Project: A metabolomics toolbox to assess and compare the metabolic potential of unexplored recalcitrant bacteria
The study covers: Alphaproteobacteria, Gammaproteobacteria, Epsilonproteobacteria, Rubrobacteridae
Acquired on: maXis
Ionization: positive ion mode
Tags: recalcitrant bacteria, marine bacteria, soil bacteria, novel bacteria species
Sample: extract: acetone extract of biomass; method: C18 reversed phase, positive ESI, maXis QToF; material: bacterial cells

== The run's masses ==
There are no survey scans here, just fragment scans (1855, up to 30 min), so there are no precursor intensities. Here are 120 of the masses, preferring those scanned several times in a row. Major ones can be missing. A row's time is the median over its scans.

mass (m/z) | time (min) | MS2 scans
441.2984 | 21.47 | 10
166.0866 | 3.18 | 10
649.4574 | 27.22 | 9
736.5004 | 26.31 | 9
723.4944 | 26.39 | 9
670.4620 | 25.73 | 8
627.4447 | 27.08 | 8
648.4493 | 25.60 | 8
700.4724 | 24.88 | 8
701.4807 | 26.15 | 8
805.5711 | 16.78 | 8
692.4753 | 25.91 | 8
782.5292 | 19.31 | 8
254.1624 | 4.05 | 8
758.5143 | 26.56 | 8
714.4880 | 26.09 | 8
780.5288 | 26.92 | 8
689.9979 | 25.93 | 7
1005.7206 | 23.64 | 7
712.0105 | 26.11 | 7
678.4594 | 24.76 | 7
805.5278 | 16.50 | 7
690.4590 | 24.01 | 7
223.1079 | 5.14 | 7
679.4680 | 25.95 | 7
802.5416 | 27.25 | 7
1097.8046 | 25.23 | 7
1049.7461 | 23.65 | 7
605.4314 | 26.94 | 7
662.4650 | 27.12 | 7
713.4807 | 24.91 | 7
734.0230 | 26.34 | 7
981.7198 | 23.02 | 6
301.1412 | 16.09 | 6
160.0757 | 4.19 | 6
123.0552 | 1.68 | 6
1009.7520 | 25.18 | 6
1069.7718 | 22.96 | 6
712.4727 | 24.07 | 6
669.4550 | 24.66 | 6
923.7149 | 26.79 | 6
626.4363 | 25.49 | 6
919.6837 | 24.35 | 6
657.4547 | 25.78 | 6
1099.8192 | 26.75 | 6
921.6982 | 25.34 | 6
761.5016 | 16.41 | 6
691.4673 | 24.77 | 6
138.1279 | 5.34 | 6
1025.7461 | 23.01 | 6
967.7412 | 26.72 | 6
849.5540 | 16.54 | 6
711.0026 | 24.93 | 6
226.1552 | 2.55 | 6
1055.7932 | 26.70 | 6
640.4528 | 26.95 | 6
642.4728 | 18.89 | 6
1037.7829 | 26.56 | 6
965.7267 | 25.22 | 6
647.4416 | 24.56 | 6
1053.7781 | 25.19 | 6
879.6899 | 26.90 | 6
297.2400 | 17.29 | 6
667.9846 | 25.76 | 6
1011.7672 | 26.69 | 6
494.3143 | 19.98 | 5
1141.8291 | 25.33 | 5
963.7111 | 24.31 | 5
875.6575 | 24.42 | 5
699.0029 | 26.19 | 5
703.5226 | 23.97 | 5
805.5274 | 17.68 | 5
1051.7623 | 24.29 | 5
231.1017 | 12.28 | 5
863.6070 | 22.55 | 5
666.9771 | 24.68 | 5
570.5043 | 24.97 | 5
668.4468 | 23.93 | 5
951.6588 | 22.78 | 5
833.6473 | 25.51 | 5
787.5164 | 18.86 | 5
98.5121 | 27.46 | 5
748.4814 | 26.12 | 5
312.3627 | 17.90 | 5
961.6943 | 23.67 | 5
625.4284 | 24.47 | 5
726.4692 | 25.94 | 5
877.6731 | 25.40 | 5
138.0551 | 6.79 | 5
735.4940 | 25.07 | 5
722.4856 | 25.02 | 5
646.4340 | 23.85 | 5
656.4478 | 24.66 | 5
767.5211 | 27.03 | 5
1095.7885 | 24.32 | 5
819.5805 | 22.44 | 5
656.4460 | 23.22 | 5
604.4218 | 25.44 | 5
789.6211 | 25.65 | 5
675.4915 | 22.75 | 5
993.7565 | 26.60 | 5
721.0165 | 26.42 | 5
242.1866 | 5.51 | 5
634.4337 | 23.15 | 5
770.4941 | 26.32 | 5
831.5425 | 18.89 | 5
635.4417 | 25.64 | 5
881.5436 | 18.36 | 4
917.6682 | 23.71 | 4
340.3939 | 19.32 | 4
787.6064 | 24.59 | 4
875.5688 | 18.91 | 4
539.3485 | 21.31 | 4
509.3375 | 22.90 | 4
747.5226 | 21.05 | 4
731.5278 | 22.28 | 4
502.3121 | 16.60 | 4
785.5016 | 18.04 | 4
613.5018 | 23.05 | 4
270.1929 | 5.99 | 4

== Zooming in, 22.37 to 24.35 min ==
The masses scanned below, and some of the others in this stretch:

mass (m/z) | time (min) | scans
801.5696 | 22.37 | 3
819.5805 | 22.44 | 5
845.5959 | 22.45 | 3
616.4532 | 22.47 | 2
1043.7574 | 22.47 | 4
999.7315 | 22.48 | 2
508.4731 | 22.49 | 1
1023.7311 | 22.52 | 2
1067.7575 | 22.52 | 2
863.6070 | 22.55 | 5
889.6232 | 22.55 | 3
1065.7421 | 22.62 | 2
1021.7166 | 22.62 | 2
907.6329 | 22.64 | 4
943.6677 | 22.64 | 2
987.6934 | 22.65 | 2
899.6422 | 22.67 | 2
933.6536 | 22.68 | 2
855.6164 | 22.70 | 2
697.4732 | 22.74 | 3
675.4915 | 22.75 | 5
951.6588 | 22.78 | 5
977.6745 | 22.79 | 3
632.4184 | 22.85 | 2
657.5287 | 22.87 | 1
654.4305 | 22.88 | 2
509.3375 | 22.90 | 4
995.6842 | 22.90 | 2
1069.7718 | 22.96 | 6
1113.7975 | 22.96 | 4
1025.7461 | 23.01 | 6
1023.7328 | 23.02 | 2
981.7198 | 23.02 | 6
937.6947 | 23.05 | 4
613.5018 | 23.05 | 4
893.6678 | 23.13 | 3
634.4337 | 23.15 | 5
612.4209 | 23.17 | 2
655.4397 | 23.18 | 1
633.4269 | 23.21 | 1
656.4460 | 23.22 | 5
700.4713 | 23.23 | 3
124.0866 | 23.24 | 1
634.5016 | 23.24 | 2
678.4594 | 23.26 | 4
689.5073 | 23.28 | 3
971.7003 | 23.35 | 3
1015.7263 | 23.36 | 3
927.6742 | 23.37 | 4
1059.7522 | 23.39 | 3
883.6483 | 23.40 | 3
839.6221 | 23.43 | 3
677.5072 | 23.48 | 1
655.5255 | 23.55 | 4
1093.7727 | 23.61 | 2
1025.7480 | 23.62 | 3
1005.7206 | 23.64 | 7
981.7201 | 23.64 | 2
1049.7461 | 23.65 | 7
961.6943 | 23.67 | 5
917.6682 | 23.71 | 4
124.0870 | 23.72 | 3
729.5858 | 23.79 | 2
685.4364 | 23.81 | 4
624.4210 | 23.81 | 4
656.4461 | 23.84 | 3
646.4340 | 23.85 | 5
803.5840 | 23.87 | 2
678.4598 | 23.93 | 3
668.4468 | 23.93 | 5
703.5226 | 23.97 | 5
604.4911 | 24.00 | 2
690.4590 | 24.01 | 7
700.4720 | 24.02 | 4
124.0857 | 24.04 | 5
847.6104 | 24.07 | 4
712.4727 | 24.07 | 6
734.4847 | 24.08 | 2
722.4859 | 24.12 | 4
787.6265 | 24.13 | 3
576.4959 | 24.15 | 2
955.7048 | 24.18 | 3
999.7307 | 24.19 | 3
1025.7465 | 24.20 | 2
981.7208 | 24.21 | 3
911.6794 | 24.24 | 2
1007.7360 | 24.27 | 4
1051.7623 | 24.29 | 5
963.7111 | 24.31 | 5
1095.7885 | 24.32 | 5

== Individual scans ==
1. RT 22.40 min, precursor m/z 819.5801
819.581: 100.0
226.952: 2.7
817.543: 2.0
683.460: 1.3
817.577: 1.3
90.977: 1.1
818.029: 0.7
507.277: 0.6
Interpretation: Tentative composition C42H84NaO13+. Another ion of the same compound would help confirm this.

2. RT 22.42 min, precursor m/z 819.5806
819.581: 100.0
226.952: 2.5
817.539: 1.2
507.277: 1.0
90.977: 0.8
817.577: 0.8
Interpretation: Tentative composition C42H84NaO13+. Another ion of the same compound would help confirm this.

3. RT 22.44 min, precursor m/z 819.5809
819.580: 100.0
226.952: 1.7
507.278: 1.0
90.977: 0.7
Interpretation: Tentative composition C42H84NaO13+. Another ion of the same compound would help confirm this.

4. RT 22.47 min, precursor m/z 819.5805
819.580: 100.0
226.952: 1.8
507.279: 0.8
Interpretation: Tentative composition C42H84NaO13+. Another ion of the same compound would help confirm this.

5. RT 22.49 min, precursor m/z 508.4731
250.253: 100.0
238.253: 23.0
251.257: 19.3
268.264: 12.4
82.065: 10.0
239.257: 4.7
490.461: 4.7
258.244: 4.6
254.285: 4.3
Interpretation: Best formula C32H61NO3 as [M+H]+; not identified further.
Fragment ions:
  490.461 = C32H60NO2+ (loss of H2O)
  268.264 = C17H34NO+
  254.285 = C17H36N+
  250.253 = C17H32N+
  238.253 = C16H32N+
  82.065 = C5H8N+

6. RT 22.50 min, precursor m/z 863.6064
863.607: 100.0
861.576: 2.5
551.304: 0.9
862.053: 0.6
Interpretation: Tentative composition C44H88NaO14+. Another ion of the same compound would help confirm this.

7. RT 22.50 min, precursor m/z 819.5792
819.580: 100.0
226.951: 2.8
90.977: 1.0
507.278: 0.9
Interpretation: Tentative composition C42H84NaO13+. Another ion of the same compound would help confirm this.

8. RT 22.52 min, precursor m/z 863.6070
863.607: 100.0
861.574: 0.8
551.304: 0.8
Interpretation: Tentative composition C44H88NaO14+. Another ion of the same compound would help confirm this.

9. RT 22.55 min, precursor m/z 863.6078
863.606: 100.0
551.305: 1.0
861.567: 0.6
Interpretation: Ion C44H88NaO14+, likely [M+Na]+ of C44H88O14; structure open. Another ion of the same compound would help confirm this.
Fragment ions:
  863.606 = precursor
  551.305 = C24H48NaO12+

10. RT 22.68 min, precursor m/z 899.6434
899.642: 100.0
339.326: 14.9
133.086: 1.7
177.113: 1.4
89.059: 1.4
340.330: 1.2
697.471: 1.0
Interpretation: Small ions: 133.086 C6H13O3+, 89.059 C4H9O2+.

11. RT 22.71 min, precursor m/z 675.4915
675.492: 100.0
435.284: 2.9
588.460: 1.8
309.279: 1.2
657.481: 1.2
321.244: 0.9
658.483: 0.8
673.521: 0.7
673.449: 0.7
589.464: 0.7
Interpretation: [M+Na]+ of C37H68N2O7; a weak lead is CC(C)CCCCCCCC=CCCC(=O)OC(CCCCCCCCCCCC(C)C)CC(=O)NCC(=O)NC(CO)C(=O)O or something close to it. Likely class: Carboxylic acids and derivatives.
Fragment ions:
  675.492 = precursor
  657.481 = C37H66N2NaO6+ (loss of H2O)
  588.460 = C34H63NNaO5+ (loss of C3H5NO2)
  435.284 = C22H40N2NaO5+
  321.244 = C20H33O3+
  309.279 = C20H37O2+
Candidates for C37H68N2O7 [M+Na]+, with the chance of each:
  CC(C)CCCCCCCC=CCCC(=O)OC(CCCCCCCCCCCC(C)C)CC(=O)NCC(=O)NC(CO)C(=O)O (0.38)
  CCCCCC=CCCCCCCCC(=O)OC(CCCCCCCC)CCCCCCCC(=O)NCC(=O)NC(CO)C(=O)O (0.13)
  CCCCCC=CCCCCCCCC(=O)OC(CCCCCCC)CCCCCCCCC(=O)NCC(=O)NC(CO)C(=O)O (in silico) (0.03)
  not listed (0.46)

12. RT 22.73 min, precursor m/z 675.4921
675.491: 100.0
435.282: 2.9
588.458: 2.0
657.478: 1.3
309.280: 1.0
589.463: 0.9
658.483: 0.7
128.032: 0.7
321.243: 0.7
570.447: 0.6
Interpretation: [M+Na]+ of C37H68N2O7; a weak lead is CC(C)CCCCCCCC=CCCC(=O)OC(CCCCCCCCCCCC(C)C)CC(=O)NCC(=O)NC(CO)C(=O)O or something close to it. Likely class: Carboxylic acids and derivatives.
Fragment ions:
  675.491 = precursor
  588.458 = C34H63NNaO5+ (loss of C3H5NO2)
  435.282 = C22H40N2NaO5+
  321.243 = C20H33O3+
  309.280 = C20H37O2+
  128.032 = C3H7NNaO3+
Candidates for C37H68N2O7 [M+Na]+, with the chance of each:
  CC(C)CCCCCCCC=CCCC(=O)OC(CCCCCCCCCCCC(C)C)CC(=O)NCC(=O)NC(CO)C(=O)O (0.38)
  CCCCCC=CCCCCCCCC(=O)OC(CCCCCCCC)CCCCCCCC(=O)NCC(=O)NC(CO)C(=O)O (0.13)
  CCCCCC=CCCCCCCCC(=O)OC(CCCCCCC)CCCCCCCCC(=O)NCC(=O)NC(CO)C(=O)O (in silico) (0.03)
  not listed (0.46)

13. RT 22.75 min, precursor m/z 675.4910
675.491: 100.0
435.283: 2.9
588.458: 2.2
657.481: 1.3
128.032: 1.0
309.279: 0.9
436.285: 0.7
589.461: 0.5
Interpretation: [M+Na]+ of C37H68N2O7; a weak lead is CC(C)CCCCCCCC=CCCC(=O)OC(CCCCCCCCCCCC(C)C)CC(=O)NCC(=O)NC(CO)C(=O)O or something close to it. Likely class: Carboxylic acids and derivatives.
Fragment ions:
  675.491 = precursor
  657.481 = C37H66N2NaO6+ (loss of H2O)
  588.458 = C34H63NNaO5+ (loss of C3H5NO2)
  435.283 = C22H40N2NaO5+
  309.279 = C20H37O2+
  128.032 = C3H7NNaO3+
Candidates for C37H68N2O7 [M+Na]+, with the chance of each:
  CC(C)CCCCCCCC=CCCC(=O)OC(CCCCCCCCCCCC(C)C)CC(=O)NCC(=O)NC(CO)C(=O)O (0.38)
  CCCCCC=CCCCCCCCC(=O)OC(CCCCCCCC)CCCCCCCC(=O)NCC(=O)NC(CO)C(=O)O (0.13)
  CCCCCC=CCCCCCCCC(=O)OC(CCCCCCC)CCCCCCCCC(=O)NCC(=O)NC(CO)C(=O)O (in silico) (0.03)
  not listed (0.46)

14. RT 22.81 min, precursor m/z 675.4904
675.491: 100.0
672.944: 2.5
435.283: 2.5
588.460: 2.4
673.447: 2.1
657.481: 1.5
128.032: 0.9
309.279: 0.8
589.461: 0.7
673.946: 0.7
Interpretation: Ion C37H68N2NaO7+, likely [M+Na]+ of C37H68N2O7; structure open. Likely class: Carboxylic acids and derivatives. A better scan would help confirm this.
Fragment ions:
  675.491 = precursor
  657.481 = C37H66N2NaO6+ (loss of H2O)
  588.460 = C34H63NNaO5+ (loss of C3H5NO2)
  435.283 = C22H40N2NaO5+
  309.279 = C20H37O2+
  128.032 = C3H7NNaO3+
Candidates for C37H68N2O7 [M+Na]+, with the chance of each:
  CC(C)CCCCCCCC=CCCC(=O)OC(CCCCCCCCCCCC(C)C)CC(=O)NCC(=O)NC(CO)C(=O)O (0.31)
  CCCCCC=CCCCCCCCC(=O)OC(CCCCCCCC)CCCCCCCC(=O)NCC(=O)NC(CO)C(=O)O (0.10)
  not listed (0.59)

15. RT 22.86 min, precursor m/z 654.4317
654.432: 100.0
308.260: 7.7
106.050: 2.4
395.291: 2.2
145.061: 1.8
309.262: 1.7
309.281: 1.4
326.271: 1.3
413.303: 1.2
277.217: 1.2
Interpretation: Small ions: 145.061 C5H9N2O3+, 106.050 C3H8NO3+.

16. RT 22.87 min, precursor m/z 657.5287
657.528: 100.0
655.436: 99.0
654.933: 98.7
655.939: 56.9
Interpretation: Likely inorganic or metal-containing ion.

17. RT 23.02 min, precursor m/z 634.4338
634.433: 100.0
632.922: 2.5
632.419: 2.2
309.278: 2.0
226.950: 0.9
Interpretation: Tentative composition C31H67NNaO6P2+.

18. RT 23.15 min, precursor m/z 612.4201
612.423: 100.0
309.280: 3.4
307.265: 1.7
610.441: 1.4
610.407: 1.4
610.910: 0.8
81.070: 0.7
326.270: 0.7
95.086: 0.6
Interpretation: Small ions: 95.086 C7H11+, 81.070 C6H9+.

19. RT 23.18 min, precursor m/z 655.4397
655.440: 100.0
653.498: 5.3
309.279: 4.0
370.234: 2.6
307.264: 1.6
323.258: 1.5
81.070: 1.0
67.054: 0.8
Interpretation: Small ions: 81.070 C6H9+, 67.054 C5H7+.

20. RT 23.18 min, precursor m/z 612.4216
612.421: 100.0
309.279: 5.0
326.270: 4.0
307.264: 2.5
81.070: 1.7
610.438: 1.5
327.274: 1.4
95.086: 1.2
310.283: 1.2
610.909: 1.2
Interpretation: Small ions: 95.086 C7H11+, 81.070 C6H9+.

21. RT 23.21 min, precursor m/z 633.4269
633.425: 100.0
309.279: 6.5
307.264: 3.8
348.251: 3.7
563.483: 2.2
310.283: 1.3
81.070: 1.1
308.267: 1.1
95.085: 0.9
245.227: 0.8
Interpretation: Small ions: 95.085 C7H11+, 81.070 C6H9+.

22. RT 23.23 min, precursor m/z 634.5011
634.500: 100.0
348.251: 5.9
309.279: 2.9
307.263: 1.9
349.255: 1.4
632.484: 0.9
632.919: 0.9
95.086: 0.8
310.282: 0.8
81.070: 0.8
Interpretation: Likely inorganic or metal-containing ion. A better scan would help confirm this.

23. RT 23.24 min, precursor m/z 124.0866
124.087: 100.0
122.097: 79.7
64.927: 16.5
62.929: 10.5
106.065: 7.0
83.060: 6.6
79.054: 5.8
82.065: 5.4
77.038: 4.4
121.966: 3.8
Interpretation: Tentative composition C6H10N3+.

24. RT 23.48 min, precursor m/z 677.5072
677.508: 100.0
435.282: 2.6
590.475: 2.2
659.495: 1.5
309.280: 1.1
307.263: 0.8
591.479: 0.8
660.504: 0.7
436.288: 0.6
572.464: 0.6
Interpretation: Ion C37H70N2NaO7+, likely [M+Na]+ of C37H70N2O7; structure open. Likely class: Carboxylic acids and derivatives.
Fragment ions:
  677.508 = precursor
  660.504 = C37H69N2NaO6+•
  590.475 = C34H65NNaO5+ (loss of C3H5NO2)
  572.464 = C34H63NNaO4+ (loss of C3H7NO3)
  435.282 = C22H40N2NaO5+
  309.280 = C20H37O2+
  307.263 = C20H35O2+
Candidates for C37H70N2O7 [M+Na]+, with the chance of each:
  CC(C)CCCCCCCCCCCC(=O)OC(CCCCCCCCCCCC(C)C)CC(=O)NCC(=O)NC(CO)C(=O)O (0.48)
  NAGlySer 15:0/17:0, CCCCCCCCCCCCCCC(=O)OC(CCCCCCCC)CCCCCCCC(=O)NCC(=O)NC(CO)C(=O)O (0.07)
  CCCC(C)CCCCCCCCCC(CC(=O)NCC(=O)NC(CO)C(=O)O)OC(=O)CCCCCCCCCCCC(C)C (0.05)
  not listed (0.40)

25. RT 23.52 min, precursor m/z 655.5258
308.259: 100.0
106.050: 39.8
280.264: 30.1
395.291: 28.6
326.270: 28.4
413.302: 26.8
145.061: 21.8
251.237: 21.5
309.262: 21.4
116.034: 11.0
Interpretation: Comes out with scan 24, and together they fit one molecule, C37H70N2O7, as [M+Na]+ there and [M+H]+ here. That would make the ion C37H71N2O7+.
Fragment ions:
  413.302 = C22H41N2O5+
  395.291 = C22H39N2O4+
  326.270 = C19H36NO3+
  308.259 = C19H34NO2+
  280.264 = C18H34NO+
  251.237 = C17H31O+
  145.061 = C5H9N2O3+
  116.034 = C4H6NO3+
  106.050 = C3H8NO3+

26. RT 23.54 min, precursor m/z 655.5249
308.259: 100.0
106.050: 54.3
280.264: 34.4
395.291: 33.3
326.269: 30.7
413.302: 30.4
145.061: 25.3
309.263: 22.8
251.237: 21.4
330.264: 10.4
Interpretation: Elutes with scan 24, and the two masses fit one molecule, C37H70N2O7, as [M+Na]+ there and [M+H]+ here. The ion is then C37H71N2O7+.
Fragment ions:
  413.302 = C22H41N2O5+
  395.291 = C22H39N2O4+
  330.264 = C18H36NO4+
  326.269 = C19H36NO3+
  308.259 = C19H34NO2+
  280.264 = C18H34NO+
  251.237 = C17H31O+
  145.061 = C5H9N2O3+
  106.050 = C3H8NO3+

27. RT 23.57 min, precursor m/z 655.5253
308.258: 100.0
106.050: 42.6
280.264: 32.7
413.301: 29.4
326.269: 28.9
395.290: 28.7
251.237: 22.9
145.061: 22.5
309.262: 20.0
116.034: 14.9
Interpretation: Comes out with scan 24, and the two masses fit one molecule, C37H70N2O7, as [M+Na]+ there and [M+H]+ here. That would make the ion C37H71N2O7+.
Fragment ions:
  413.301 = C22H41N2O5+
  395.290 = C22H39N2O4+
  326.269 = C19H36NO3+
  308.258 = C19H34NO2+
  280.264 = C18H34NO+
  251.237 = C17H31O+
  145.061 = C5H9N2O3+
  116.034 = C4H6NO3+
  106.050 = C3H8NO3+
Candidates for C37H70N2O7 [M+H]+, with the chance of each:
  CC(C)CCCCCCCCCCCC(=O)OC(CCCCCCCCCCCC(C)C)CC(=O)NCC(=O)NC(CO)C(=O)O (0.49)
  NAGlySer 15:0/17:0, CCCCCCCCCCCCCCC(=O)OC(CCCCCCCC)CCCCCCCC(=O)NCC(=O)NC(CO)C(=O)O (0.05)
  not listed (0.46)

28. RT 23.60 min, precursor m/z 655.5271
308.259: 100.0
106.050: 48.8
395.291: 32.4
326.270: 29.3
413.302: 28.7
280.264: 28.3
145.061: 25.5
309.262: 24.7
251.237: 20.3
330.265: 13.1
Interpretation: Elutes with scan 24, and the two masses fit one molecule, C37H70N2O7, as [M+Na]+ there and [M+H]+ here. That would make the ion C37H71N2O7+.
Fragment ions:
  413.302 = C22H41N2O5+
  395.291 = C22H39N2O4+
  330.265 = C18H36NO4+
  326.270 = C19H36NO3+
  308.259 = C19H34NO2+
  280.264 = C18H34NO+
  251.237 = C17H31O+
  145.061 = C5H9N2O3+
  106.050 = C3H8NO3+
Candidates for C37H70N2O7 [M+H]+, with the chance of each:
  CC(C)CCCCCCCCCCCC(=O)OC(CCCCCCCCCCCC(C)C)CC(=O)NCC(=O)NC(CO)C(=O)O (0.45)
  NAGlySer 15:0/17:0, CCCCCCCCCCCCCCC(=O)OC(CCCCCCCC)CCCCCCCC(=O)NCC(=O)NC(CO)C(=O)O (0.07)
  not listed (0.48)

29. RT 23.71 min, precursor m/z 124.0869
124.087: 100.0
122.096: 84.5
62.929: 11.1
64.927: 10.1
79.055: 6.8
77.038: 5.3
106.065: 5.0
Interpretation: Small ions: 79.055 C6H7+, 77.038 C6H5+.

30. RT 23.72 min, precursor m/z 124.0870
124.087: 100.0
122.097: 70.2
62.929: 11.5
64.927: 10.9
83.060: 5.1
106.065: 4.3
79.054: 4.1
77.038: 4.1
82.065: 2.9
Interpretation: Tentative composition C6H10N3+.

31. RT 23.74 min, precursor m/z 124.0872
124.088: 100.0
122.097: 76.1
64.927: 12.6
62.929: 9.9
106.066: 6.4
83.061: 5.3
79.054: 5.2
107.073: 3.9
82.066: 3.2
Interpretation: Tentative composition C6H10N3+.

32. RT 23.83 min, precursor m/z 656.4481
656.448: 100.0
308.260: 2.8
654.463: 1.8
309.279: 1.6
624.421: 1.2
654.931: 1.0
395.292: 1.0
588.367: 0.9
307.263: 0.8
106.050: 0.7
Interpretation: Neutral losses: CH4O to 624.421. Small ions: 106.050 C3H8NO3+.

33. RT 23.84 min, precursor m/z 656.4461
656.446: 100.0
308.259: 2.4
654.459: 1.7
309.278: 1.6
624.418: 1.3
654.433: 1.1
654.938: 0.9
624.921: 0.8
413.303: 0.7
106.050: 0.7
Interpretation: Small ions: 106.050 C3H8NO3+.

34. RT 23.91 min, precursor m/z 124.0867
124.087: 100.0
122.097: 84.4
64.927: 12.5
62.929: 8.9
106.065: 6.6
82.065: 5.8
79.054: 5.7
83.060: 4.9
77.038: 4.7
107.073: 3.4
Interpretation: Tentative composition C6H10N3+. This spectrum alone may not be enough to confirm it.

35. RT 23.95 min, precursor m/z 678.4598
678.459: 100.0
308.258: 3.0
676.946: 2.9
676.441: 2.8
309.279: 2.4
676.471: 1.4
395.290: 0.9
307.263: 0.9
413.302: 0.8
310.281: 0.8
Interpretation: Unassigned.

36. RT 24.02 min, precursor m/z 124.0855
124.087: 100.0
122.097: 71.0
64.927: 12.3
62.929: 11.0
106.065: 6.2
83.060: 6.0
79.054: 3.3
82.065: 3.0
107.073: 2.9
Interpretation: Small ions: 83.060 C4H7N2+.

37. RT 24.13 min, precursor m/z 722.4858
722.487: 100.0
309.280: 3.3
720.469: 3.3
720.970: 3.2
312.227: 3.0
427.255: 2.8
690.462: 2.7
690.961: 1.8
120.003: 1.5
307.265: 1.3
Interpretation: Neutral losses: CH4O to 690.462.

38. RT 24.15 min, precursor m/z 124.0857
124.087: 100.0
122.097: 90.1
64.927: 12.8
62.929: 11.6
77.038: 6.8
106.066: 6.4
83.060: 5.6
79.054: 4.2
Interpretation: Small ions: 83.060 C4H7N2+, 77.038 C6H5+.

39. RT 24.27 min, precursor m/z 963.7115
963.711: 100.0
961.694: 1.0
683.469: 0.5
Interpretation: Tentative composition C54H100NaO12+. A better scan would help confirm this.

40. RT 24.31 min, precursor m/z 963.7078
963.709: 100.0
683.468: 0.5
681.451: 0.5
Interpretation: Tentative composition C54H100NaO12+. A better scan would help confirm this.

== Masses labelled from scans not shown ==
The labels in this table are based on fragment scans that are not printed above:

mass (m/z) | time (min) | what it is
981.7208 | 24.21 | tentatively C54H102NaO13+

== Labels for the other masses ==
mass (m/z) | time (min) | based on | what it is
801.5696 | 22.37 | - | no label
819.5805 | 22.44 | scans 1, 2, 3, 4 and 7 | tentatively C42H84NaO13+, in a PEG-type series, so probably a contaminant
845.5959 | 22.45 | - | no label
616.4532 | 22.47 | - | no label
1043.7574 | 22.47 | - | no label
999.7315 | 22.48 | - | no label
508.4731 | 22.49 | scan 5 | probably C32H61NO3 [M+H]+
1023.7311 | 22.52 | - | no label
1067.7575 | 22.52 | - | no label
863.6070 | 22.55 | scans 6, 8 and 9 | probably C44H88O14 [M+Na]+, in a PEG-type series, so probably a contaminant
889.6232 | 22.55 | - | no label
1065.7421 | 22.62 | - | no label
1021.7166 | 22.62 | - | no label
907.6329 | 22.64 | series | likely an ethoxylated polymer, one of a series 44.026 Da apart in neutral mass
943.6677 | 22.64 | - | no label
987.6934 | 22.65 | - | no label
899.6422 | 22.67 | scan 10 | no label
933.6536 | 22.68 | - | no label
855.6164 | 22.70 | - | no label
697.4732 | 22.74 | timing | probably [M+2Na-H]+ of the molecule that gives 675.4915 (C37H68N2O7)
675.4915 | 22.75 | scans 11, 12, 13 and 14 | tentatively CC(C)CCCCCCCC=CCCC(=O)OC(CCCCCCCCCCCC(C)C)CC(=O)NCC(=O)NC(CO)C(=O)O or an isomer, C37H68N2O7 [M+Na]+
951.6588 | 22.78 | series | likely an ethoxylated polymer, one of a series 44.026 Da apart in neutral mass
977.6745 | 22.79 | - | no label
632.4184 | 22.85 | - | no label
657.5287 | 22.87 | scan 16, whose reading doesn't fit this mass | no label
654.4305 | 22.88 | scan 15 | no label
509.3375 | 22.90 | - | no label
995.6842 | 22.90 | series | likely an ethoxylated polymer, one of a series 44.026 Da apart in neutral mass
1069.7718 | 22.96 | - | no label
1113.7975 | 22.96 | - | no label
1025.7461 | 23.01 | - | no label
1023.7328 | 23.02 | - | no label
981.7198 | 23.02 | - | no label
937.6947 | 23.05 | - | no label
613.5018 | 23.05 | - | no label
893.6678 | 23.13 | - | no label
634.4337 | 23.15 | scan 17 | tentatively C31H67NNaO6P2+, in a PEG-type series, so probably a contaminant
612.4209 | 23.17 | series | likely an ethoxylated polymer, one of a series 44.026 Da apart in neutral mass
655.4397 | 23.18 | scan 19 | no label
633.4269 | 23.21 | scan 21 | no label
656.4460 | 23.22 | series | likely an ethoxylated polymer, one of a series 44.026 Da apart in neutral mass
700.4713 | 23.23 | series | likely an ethoxylated polymer, one of a series 44.026 Da apart in neutral mass
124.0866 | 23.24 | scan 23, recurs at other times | tentatively C6H10N3+ (perhaps background, or a peak's tail)
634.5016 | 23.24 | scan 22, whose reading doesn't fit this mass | no label
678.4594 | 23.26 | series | likely an ethoxylated polymer, one of a series 44.026 Da apart in neutral mass
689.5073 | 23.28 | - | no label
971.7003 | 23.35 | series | likely an ethoxylated polymer, one of a series 44.026 Da apart in neutral mass
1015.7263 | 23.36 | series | likely an ethoxylated polymer, one of a series 44.026 Da apart in neutral mass
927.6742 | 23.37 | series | likely an ethoxylated polymer, one of a series 44.026 Da apart in neutral mass
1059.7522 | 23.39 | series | likely an ethoxylated polymer, one of a series 44.026 Da apart in neutral mass
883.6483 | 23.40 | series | likely an ethoxylated polymer, one of a series 44.026 Da apart in neutral mass
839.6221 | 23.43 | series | likely an ethoxylated polymer, one of a series 44.026 Da apart in neutral mass
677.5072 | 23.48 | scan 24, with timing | probably [M+Na]+ of the molecule that gives 655.5255 (C37H70N2O7)
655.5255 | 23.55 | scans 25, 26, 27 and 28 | probably C37H70N2O7 [M+H]+
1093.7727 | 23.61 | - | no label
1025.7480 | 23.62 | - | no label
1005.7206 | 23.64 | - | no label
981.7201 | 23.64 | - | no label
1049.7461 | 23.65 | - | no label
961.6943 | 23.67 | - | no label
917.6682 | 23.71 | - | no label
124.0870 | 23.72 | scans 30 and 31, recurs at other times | tentatively C6H10N3+ (perhaps background, or a peak's tail)
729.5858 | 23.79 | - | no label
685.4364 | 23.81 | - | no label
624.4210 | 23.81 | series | likely an ethoxylated polymer, one of a series 44.026 Da apart in neutral mass
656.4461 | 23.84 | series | likely an ethoxylated polymer, one of a series 44.026 Da apart in neutral mass
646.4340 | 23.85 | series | likely an ethoxylated polymer, one of a series 44.026 Da apart in neutral mass
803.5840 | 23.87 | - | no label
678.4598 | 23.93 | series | likely an ethoxylated polymer, one of a series 44.026 Da apart in neutral mass
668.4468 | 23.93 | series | likely an ethoxylated polymer, one of a series 44.026 Da apart in neutral mass
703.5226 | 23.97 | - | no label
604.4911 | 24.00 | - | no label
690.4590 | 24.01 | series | likely an ethoxylated polymer, one of a series 44.026 Da apart in neutral mass
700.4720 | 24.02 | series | likely an ethoxylated polymer, one of a series 44.026 Da apart in neutral mass
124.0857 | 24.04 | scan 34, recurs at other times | tentatively C6H10N3+ (perhaps background, or a peak's tail)
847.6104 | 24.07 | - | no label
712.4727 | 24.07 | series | likely an ethoxylated polymer, one of a series 44.026 Da apart in neutral mass
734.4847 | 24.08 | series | likely an ethoxylated polymer, one of a series 44.026 Da apart in neutral mass
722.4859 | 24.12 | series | likely an ethoxylated polymer, one of a series 44.026 Da apart in neutral mass
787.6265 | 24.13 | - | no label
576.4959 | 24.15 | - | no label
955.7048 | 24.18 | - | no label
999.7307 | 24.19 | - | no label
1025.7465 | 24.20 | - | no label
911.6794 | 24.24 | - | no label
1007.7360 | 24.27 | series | likely an ethoxylated polymer, one of a series 44.026 Da apart in neutral mass
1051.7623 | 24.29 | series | likely an ethoxylated polymer, one of a series 44.026 Da apart in neutral mass
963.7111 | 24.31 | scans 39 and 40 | tentatively C54H100NaO12+, in a PEG-type series, so probably a contaminant
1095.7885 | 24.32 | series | likely an ethoxylated polymer, one of a series 44.026 Da apart in neutral mass

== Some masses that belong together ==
- At 22.75 min, 2 masses probably come from one molecule, tentatively CC(C)CCCCCCCC=CCCC(=O)OC(CCCCCCCCCCCC(C)C)CC(=O)NCC(=O)NC(CO)C(=O)O or an isomer (C37H68N2O7): 675.4915 [M+Na]+ and 697.4732 [M+2Na-H]+.
- At 23.55 min, 2 masses probably come from one molecule, C37H70N2O7: 655.5255 [M+H]+ and 677.5072 [M+Na]+.